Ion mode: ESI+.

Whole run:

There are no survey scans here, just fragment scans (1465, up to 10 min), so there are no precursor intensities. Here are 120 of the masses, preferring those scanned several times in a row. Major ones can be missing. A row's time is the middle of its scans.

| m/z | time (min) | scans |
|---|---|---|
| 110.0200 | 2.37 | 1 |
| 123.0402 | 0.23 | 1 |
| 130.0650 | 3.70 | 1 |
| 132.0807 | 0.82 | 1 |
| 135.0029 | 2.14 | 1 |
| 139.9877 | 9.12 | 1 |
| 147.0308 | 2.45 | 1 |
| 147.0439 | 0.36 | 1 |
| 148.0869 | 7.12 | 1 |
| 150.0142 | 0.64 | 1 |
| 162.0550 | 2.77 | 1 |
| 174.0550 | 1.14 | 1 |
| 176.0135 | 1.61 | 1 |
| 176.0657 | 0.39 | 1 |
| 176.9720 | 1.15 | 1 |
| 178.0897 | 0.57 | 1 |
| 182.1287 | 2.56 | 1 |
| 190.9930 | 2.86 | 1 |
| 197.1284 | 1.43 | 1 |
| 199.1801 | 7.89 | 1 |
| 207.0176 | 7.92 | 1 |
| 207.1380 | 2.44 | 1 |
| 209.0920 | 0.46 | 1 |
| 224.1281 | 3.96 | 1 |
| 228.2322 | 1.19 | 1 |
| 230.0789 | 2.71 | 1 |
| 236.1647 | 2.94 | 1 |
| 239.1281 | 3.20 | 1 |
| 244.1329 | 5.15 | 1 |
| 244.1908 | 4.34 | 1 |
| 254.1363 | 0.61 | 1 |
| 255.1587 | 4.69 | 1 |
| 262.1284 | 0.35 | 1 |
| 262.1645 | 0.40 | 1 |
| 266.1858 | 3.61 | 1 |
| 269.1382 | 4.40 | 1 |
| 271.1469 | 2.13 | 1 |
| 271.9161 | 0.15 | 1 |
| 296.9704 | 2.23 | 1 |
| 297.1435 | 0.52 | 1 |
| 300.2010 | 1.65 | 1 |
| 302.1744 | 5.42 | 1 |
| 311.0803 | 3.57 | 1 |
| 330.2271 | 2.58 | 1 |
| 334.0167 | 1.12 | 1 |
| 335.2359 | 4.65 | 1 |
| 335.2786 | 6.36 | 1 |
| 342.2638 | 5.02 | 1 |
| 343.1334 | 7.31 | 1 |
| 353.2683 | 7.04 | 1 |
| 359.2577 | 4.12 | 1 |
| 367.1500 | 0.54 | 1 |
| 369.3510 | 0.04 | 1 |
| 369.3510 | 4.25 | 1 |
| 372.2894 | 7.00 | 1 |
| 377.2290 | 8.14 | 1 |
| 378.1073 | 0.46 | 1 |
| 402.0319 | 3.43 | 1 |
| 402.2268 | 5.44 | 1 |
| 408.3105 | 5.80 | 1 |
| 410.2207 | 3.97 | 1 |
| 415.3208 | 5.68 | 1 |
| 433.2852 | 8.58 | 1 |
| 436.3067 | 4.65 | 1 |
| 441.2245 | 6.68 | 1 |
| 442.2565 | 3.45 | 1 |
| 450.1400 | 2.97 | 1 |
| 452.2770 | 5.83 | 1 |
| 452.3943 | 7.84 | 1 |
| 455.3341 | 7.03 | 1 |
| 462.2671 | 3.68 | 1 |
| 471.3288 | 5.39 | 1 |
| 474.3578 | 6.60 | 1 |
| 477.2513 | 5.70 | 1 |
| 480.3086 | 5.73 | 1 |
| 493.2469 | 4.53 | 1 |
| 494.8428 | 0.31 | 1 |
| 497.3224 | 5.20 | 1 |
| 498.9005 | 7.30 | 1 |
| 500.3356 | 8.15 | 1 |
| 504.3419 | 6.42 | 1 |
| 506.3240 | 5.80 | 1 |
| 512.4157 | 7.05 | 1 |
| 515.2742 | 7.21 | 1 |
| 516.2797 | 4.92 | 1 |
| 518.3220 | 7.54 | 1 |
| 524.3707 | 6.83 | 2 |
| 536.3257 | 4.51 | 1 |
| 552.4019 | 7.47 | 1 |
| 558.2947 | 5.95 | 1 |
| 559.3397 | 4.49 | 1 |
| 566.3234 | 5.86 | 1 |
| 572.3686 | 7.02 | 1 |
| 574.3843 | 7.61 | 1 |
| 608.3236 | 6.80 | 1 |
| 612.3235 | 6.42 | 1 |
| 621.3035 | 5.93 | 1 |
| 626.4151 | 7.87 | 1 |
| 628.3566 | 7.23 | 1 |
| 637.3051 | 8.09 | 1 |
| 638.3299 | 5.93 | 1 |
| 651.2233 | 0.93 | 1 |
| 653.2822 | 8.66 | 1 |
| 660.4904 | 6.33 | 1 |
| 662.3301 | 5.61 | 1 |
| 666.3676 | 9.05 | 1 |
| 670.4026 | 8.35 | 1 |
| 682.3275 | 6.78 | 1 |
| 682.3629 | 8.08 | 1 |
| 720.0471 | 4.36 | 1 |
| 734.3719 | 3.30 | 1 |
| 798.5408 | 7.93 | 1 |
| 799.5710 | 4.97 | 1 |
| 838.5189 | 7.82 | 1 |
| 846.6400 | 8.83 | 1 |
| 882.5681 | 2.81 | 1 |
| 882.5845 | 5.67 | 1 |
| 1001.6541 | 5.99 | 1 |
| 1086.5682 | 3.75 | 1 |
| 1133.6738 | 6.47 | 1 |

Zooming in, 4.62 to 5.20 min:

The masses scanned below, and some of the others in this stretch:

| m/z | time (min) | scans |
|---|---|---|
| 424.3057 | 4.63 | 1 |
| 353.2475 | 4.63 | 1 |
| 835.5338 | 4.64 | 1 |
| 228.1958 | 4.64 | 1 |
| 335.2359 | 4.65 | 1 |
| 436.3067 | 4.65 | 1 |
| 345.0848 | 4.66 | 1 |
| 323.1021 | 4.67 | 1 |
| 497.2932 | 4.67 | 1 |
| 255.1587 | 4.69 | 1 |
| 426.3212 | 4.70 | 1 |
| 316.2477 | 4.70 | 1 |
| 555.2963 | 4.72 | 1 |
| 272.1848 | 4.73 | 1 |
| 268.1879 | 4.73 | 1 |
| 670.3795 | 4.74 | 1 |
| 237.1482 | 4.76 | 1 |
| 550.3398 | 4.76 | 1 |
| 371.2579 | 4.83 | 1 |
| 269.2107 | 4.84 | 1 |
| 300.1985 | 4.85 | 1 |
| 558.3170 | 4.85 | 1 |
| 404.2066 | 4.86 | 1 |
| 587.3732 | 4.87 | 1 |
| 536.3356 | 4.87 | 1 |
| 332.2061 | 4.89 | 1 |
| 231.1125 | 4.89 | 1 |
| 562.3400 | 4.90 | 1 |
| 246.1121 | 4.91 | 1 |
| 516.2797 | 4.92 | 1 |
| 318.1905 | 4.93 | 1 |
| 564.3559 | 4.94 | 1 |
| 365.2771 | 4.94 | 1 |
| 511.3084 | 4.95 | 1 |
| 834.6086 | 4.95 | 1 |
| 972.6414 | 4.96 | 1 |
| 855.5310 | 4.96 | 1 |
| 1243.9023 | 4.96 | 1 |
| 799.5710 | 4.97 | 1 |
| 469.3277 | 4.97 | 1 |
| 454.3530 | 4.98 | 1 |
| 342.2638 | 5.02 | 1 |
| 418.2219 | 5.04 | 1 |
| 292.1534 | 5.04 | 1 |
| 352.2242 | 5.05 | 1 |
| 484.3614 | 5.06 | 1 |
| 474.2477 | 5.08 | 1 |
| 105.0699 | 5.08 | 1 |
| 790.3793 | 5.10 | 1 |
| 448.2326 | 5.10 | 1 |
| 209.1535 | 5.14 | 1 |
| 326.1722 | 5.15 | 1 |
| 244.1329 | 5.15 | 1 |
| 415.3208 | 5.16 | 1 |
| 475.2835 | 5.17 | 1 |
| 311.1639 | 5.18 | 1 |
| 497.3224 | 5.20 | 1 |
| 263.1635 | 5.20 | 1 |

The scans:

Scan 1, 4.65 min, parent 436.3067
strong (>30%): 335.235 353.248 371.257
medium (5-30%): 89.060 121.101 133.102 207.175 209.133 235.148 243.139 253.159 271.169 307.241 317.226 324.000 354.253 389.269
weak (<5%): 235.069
Best ion formula, uncertain: C25H42NO5+. A better scan would help confirm this.

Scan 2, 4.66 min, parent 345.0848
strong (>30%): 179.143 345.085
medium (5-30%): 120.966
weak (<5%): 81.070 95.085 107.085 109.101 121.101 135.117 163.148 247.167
Ion formula C18H14N2NaO4+; adduct and structure open. This ion alone may not settle the call.

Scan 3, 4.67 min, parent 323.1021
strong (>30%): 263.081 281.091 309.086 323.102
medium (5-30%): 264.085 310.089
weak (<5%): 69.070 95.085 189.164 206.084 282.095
Neutral losses: C2H2O to 281.091, C2H4O2 to 263.081. [M+H]+ of C18H14N2O4; best candidate, uncertain: COC(=O)c1cc2c([nH]c3ccccc32)c(-c2ccc(CO)o2)n1.
Chance of each structure for C18H14N2O4 [M+H]+: COC(=O)c1cc2c([nH]c3ccccc32)c(-c2ccc(CO)o2)n1, p=0.62; other, p=0.38

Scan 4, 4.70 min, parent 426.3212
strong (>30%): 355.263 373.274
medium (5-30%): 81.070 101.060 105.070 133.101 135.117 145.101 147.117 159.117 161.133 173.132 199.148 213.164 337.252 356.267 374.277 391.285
[M+NH4]+ of C24H40O5, probably Muricholic acid, CC(CCC(=O)O)C1CCC2C3C(O)C(O)C4CC(O)CCC4(C)C3CCC12C. Class: Steroids and steroid derivatives.
Chance of each structure for C24H40O5 [M+NH4]+: Muricholic acid, CC(CCC(=O)O)C1CCC2C3C(O)C(O)C4CC(O)CCC4(C)C3CCC12C, p=0.73; CC(CCC(=O)O)C1CCC2C3C(O)CC4CC(O)CCC4(C)C3C(O)CC12C, p=0.05; other, p=0.22

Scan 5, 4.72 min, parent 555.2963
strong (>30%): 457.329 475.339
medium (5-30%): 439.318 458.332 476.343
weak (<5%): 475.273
C27H48NaO8S+; most likely C27H48O8S as [M+Na]+. No structure assigned.

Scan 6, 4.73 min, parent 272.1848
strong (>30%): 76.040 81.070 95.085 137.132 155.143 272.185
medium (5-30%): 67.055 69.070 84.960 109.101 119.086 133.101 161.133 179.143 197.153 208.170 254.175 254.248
Neutral losses: H2O to 254.175, CH2O2 + H2O to 208.170. A weak lead: FA 12:1;O amide of glycine, C14H25NO4, [M+H]+.

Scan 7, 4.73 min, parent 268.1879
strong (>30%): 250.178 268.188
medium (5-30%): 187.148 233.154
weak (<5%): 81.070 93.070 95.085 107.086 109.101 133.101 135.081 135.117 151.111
Neutral losses: H2O to 250.178. Formula candidates: C13H27NNaO3+ 0.15.

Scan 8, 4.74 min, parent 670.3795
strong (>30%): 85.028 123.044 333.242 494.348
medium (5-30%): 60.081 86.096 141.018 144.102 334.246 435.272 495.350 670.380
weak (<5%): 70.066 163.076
C34H56NO12+; most likely C34H55NO12 as [M+H]+. No structure assigned.
Chance of each structure for C34H55NO12 [M+H]+: C[N+](C)(C)CC(CC(=O)[O-])OC(=O)CCCCCCCCCCCCCCc1cc(O)cc(OC2OC(C(=O)O)C(O)C(O)C2O)c1 (in silico), p=0.22; other, p=0.78

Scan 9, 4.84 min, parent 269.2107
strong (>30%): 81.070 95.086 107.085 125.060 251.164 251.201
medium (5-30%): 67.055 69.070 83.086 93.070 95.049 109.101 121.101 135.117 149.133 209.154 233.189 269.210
Neutral losses: H2O to 251.201, 2 H2O to 233.189. Ion formula C16H29O3+; adduct and structure open.

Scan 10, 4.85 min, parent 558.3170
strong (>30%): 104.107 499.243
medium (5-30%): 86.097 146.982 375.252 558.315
C26H50NNaO8P+; most likely C26H50NO8P as [M+Na]+. No structure assigned.

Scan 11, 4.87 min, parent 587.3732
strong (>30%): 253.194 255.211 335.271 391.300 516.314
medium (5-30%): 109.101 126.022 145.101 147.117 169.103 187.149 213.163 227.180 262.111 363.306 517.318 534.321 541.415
C30H55N2O7S+; most likely C30H51NO7S as [M+NH4]+. No structure assigned. Class: Steroids and steroid derivatives.
Chance of each structure for C30H51NO7S [M+NH4]+: CC(C=CC(C)C1CCC2C3C(O)CC4CC(O)CCC4(C)C3CC(O)C12C)C(C)C(=O)NCCS(=O)(=O)O (in silico), p=0.11; other, p=0.89

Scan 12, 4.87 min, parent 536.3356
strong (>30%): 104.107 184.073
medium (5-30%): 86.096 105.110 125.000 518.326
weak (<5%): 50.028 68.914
Elutes with scan 10, and the two masses fit one molecule, C26H50NO8P, as [M+Na]+ there and [M+H]+ here. A weak lead: LPC 18:2;O, C26H50NO8P, [M+H]+.

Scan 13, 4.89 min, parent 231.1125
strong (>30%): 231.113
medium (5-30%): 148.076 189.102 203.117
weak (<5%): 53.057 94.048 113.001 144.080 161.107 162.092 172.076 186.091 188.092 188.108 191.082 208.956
Ion formula C13H15N2O2+; adduct and structure open.

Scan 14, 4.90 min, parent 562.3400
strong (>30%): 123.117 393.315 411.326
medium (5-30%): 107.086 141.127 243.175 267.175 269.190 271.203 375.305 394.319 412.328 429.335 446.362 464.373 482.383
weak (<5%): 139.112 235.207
Neutral losses: SO3 to 482.383. Best ion formula, uncertain: C28H52NO8S+.

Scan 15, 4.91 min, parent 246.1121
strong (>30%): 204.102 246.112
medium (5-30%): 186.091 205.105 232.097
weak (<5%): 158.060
Ion formula C14H16NO3+; adduct and structure open.

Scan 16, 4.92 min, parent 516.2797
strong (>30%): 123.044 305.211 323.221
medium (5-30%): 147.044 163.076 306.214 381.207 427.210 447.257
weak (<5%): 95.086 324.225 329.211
C25H42NO10+; most likely C25H38O10 as [M+NH4]+. No structure assigned.

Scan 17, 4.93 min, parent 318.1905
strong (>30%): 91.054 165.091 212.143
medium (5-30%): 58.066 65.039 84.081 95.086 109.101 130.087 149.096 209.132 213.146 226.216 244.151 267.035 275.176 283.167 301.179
Best ion formula, uncertain: C15H28NO6+. A better scan would help confirm this.

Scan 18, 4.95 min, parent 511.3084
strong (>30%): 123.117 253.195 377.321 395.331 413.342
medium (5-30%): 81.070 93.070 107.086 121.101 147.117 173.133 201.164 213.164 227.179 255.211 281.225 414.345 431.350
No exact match. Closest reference: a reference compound, CC(CCCC(C)(O)COS(=O)(=O)O)C1CCC2C3C(O)CC4CC(O)CCC4(C)C3CC(O)C12C ([M+H-2H2O]+ 497.2931), shifted by +14.0157 (+CH2). Ion formula C28H47O6S+. Probably one more CH2 (methylated form or homolog); the site is not known. Treat the relationship as a lead only.

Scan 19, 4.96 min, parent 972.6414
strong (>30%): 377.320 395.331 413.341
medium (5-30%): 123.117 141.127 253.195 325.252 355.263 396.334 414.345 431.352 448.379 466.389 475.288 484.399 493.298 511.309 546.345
Small ions: 141.127 C9H17O+, 123.117 C9H15+.

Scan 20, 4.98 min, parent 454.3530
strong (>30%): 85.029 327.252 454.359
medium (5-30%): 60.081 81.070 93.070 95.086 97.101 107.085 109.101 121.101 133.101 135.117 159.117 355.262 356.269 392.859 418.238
CAR 19:2;O, C26H47NO5, [M+H]+; acylcarnitine by its class-specific fragments. The places of the oxygens and of any double bond are not determined.

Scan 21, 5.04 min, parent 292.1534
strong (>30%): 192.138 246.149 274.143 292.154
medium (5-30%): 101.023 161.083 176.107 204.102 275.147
C16H22NO4+; most likely C16H21NO4 as [M+H]+. No structure assigned.

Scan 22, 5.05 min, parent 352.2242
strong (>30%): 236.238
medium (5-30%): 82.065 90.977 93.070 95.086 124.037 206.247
Ion formula C16H35NO5P+; adduct and structure open. Much of the strong signal is not assigned to this ion.

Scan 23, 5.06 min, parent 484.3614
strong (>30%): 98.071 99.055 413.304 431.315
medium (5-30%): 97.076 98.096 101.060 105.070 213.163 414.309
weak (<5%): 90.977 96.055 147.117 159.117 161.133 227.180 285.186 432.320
C27H50NO6+; most likely C27H46O6 as [M+NH4]+. No structure assigned.
Chance of each structure for C27H46O6 [M+NH4]+: CC(CCC(=O)OCCCO)C1CCC2C3C(O)CC4CC(O)CCC4(C)C3CC(O)C12C, p=0.17; CC(CCC(O)C(C)C(=O)O)C1CCC2C3C(O)CC4CC(O)CCC4(C)C3CC(O)C12C, p=0.11; CC(CC(O)CC(C)C1CCC2C3C(O)CC4CC(O)CCC4(C)C3CC(O)C12C)C(=O)O, p=0.07; COCCOC(=O)CCC(C)C1CCC2C3C(O)CC4CC(O)CCC4(C)C3CC(O)C12C, p=0.04; other, p=0.61

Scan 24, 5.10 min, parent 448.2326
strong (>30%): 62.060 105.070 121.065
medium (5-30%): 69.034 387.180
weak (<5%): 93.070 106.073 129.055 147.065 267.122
The ion is best explained as C24H34NO7+.

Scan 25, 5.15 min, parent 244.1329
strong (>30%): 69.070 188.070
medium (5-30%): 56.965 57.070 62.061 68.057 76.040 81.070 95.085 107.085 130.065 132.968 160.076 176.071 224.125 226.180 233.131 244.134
Ion formula C15H18NO2+; adduct and structure open.

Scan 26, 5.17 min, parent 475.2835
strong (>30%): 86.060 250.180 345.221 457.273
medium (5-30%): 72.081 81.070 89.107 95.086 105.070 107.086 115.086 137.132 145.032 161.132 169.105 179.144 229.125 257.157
C23H43N2O6S+; most likely C23H42N2O6S as [M+H]+. No structure assigned.

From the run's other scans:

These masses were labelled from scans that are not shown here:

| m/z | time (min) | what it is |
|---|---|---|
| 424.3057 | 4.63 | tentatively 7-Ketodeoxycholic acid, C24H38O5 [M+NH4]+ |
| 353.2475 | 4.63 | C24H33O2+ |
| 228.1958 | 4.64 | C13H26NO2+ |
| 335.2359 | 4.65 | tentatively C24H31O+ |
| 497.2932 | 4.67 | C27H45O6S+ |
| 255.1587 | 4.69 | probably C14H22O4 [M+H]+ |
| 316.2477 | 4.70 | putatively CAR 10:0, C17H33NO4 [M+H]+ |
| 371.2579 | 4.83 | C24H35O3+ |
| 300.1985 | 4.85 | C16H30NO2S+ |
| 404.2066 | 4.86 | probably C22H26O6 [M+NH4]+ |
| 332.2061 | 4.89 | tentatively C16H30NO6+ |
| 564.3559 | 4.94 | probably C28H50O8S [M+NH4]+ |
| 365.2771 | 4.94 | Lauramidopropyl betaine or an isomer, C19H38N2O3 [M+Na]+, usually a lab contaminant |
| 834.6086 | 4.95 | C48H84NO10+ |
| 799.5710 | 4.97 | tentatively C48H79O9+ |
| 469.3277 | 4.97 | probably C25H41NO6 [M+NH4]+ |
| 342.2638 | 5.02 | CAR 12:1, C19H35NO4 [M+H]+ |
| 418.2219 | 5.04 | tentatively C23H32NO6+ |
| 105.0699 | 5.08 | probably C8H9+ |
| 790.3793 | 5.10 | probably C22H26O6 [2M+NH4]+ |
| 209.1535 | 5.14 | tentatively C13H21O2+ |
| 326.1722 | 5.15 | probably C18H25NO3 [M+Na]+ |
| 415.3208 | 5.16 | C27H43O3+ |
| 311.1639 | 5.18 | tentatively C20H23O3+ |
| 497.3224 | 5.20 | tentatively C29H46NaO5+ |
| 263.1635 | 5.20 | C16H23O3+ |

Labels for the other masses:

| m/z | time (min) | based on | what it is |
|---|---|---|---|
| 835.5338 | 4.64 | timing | probably [2M+Na]+ of the molecule that gives 424.3057 (tentatively 7-Ketodeoxycholic acid) |
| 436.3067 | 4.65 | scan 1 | tentatively C25H42NO5+ |
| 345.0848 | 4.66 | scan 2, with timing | probably [M+Na]+ of the molecule that gives 323.1021 (C18H14N2O4) |
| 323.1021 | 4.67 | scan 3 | tentatively COC(=O)c1cc2c([nH]c3ccccc32)c(-c2ccc(CO)o2)n1, C18H14N2O4 [M+H]+ |
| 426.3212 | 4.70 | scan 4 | likely Muricholic acid, C24H40O5 [M+NH4]+ |
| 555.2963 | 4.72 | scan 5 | probably C27H48O8S [M+Na]+ |
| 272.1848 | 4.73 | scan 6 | tentatively FA 12:1;O amide of glycine, C14H25NO4 [M+H]+ |
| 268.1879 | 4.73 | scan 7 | unknown |
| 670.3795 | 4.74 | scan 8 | probably C34H55NO12 [M+H]+ |
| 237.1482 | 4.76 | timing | probably [M+H-H2O]+ of the molecule that gives 255.1587 (C14H22O4) |
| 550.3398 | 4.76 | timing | probably [M+NH4]+ of the molecule that gives 555.2963 (C27H48O8S) |
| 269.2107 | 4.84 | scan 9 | C16H29O3+ |
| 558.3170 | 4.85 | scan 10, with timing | probably [M+Na]+ of the molecule that gives 536.3356 (tentatively LPC 18:2;O) |
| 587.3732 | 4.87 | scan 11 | probably C30H51NO7S [M+NH4]+ |
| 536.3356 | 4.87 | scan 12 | tentatively LPC 18:2;O, C26H50NO8P [M+H]+ |
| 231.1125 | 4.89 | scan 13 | C13H15N2O2+ |
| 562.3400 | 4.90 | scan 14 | tentatively C28H52NO8S+ |
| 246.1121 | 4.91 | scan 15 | C14H16NO3+ |
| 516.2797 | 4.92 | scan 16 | probably C25H38O10 [M+NH4]+ |
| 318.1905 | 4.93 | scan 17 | tentatively C15H28NO6+ |
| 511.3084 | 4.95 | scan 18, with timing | probably [M+H-2H2O]+ of the molecule that gives 564.3559 (C28H50O8S) |
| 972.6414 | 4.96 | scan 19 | unknown |
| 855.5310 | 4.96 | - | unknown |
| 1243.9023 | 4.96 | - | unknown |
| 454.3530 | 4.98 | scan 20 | CAR 19:2;O, C26H47NO5 [M+H]+ |
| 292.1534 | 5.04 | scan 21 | probably C16H21NO4 [M+H]+ |
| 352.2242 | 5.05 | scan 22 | probably C16H35NO5P+ (the spectrum may be mixed) |
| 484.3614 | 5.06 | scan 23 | probably C27H46O6 [M+NH4]+ |
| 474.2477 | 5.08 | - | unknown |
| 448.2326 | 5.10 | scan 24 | C24H34NO7+ |
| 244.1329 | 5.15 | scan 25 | C15H18NO2+ |
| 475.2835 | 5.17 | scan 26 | probably C23H42N2O6S [M+H]+ |

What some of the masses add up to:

- At 4.63 min, 2 masses probably come from one molecule, tentatively 7-Ketodeoxycholic acid (C24H38O5): 424.3057 [M+NH4]+ and 835.5338 [2M+Na]+.
- At 4.67 min, 2 masses probably come from one molecule, tentatively COC(=O)c1cc2c([nH]c3ccccc32)c(-c2ccc(CO)o2)n1 (C18H14N2O4): 323.1021 [M+H]+ and 345.0848 [M+Na]+.
- At 4.69 min, 2 masses probably come from one molecule, C14H22O4: 255.1587 [M+H]+ and 237.1482 [M+H-H2O]+.
- At 4.72 min, 2 masses probably come from one molecule, C27H48O8S: 555.2963 [M+Na]+ and 550.3398 [M+NH4]+.
- At 4.87 min, 2 masses probably come from one molecule, tentatively LPC 18:2;O (C26H50NO8P): 536.3356 [M+H]+ and 558.3170 [M+Na]+.
- At 4.94 min, 2 masses probably come from one molecule, C28H50O8S: 564.3559 [M+NH4]+ and 511.3084 [M+H-2H2O]+.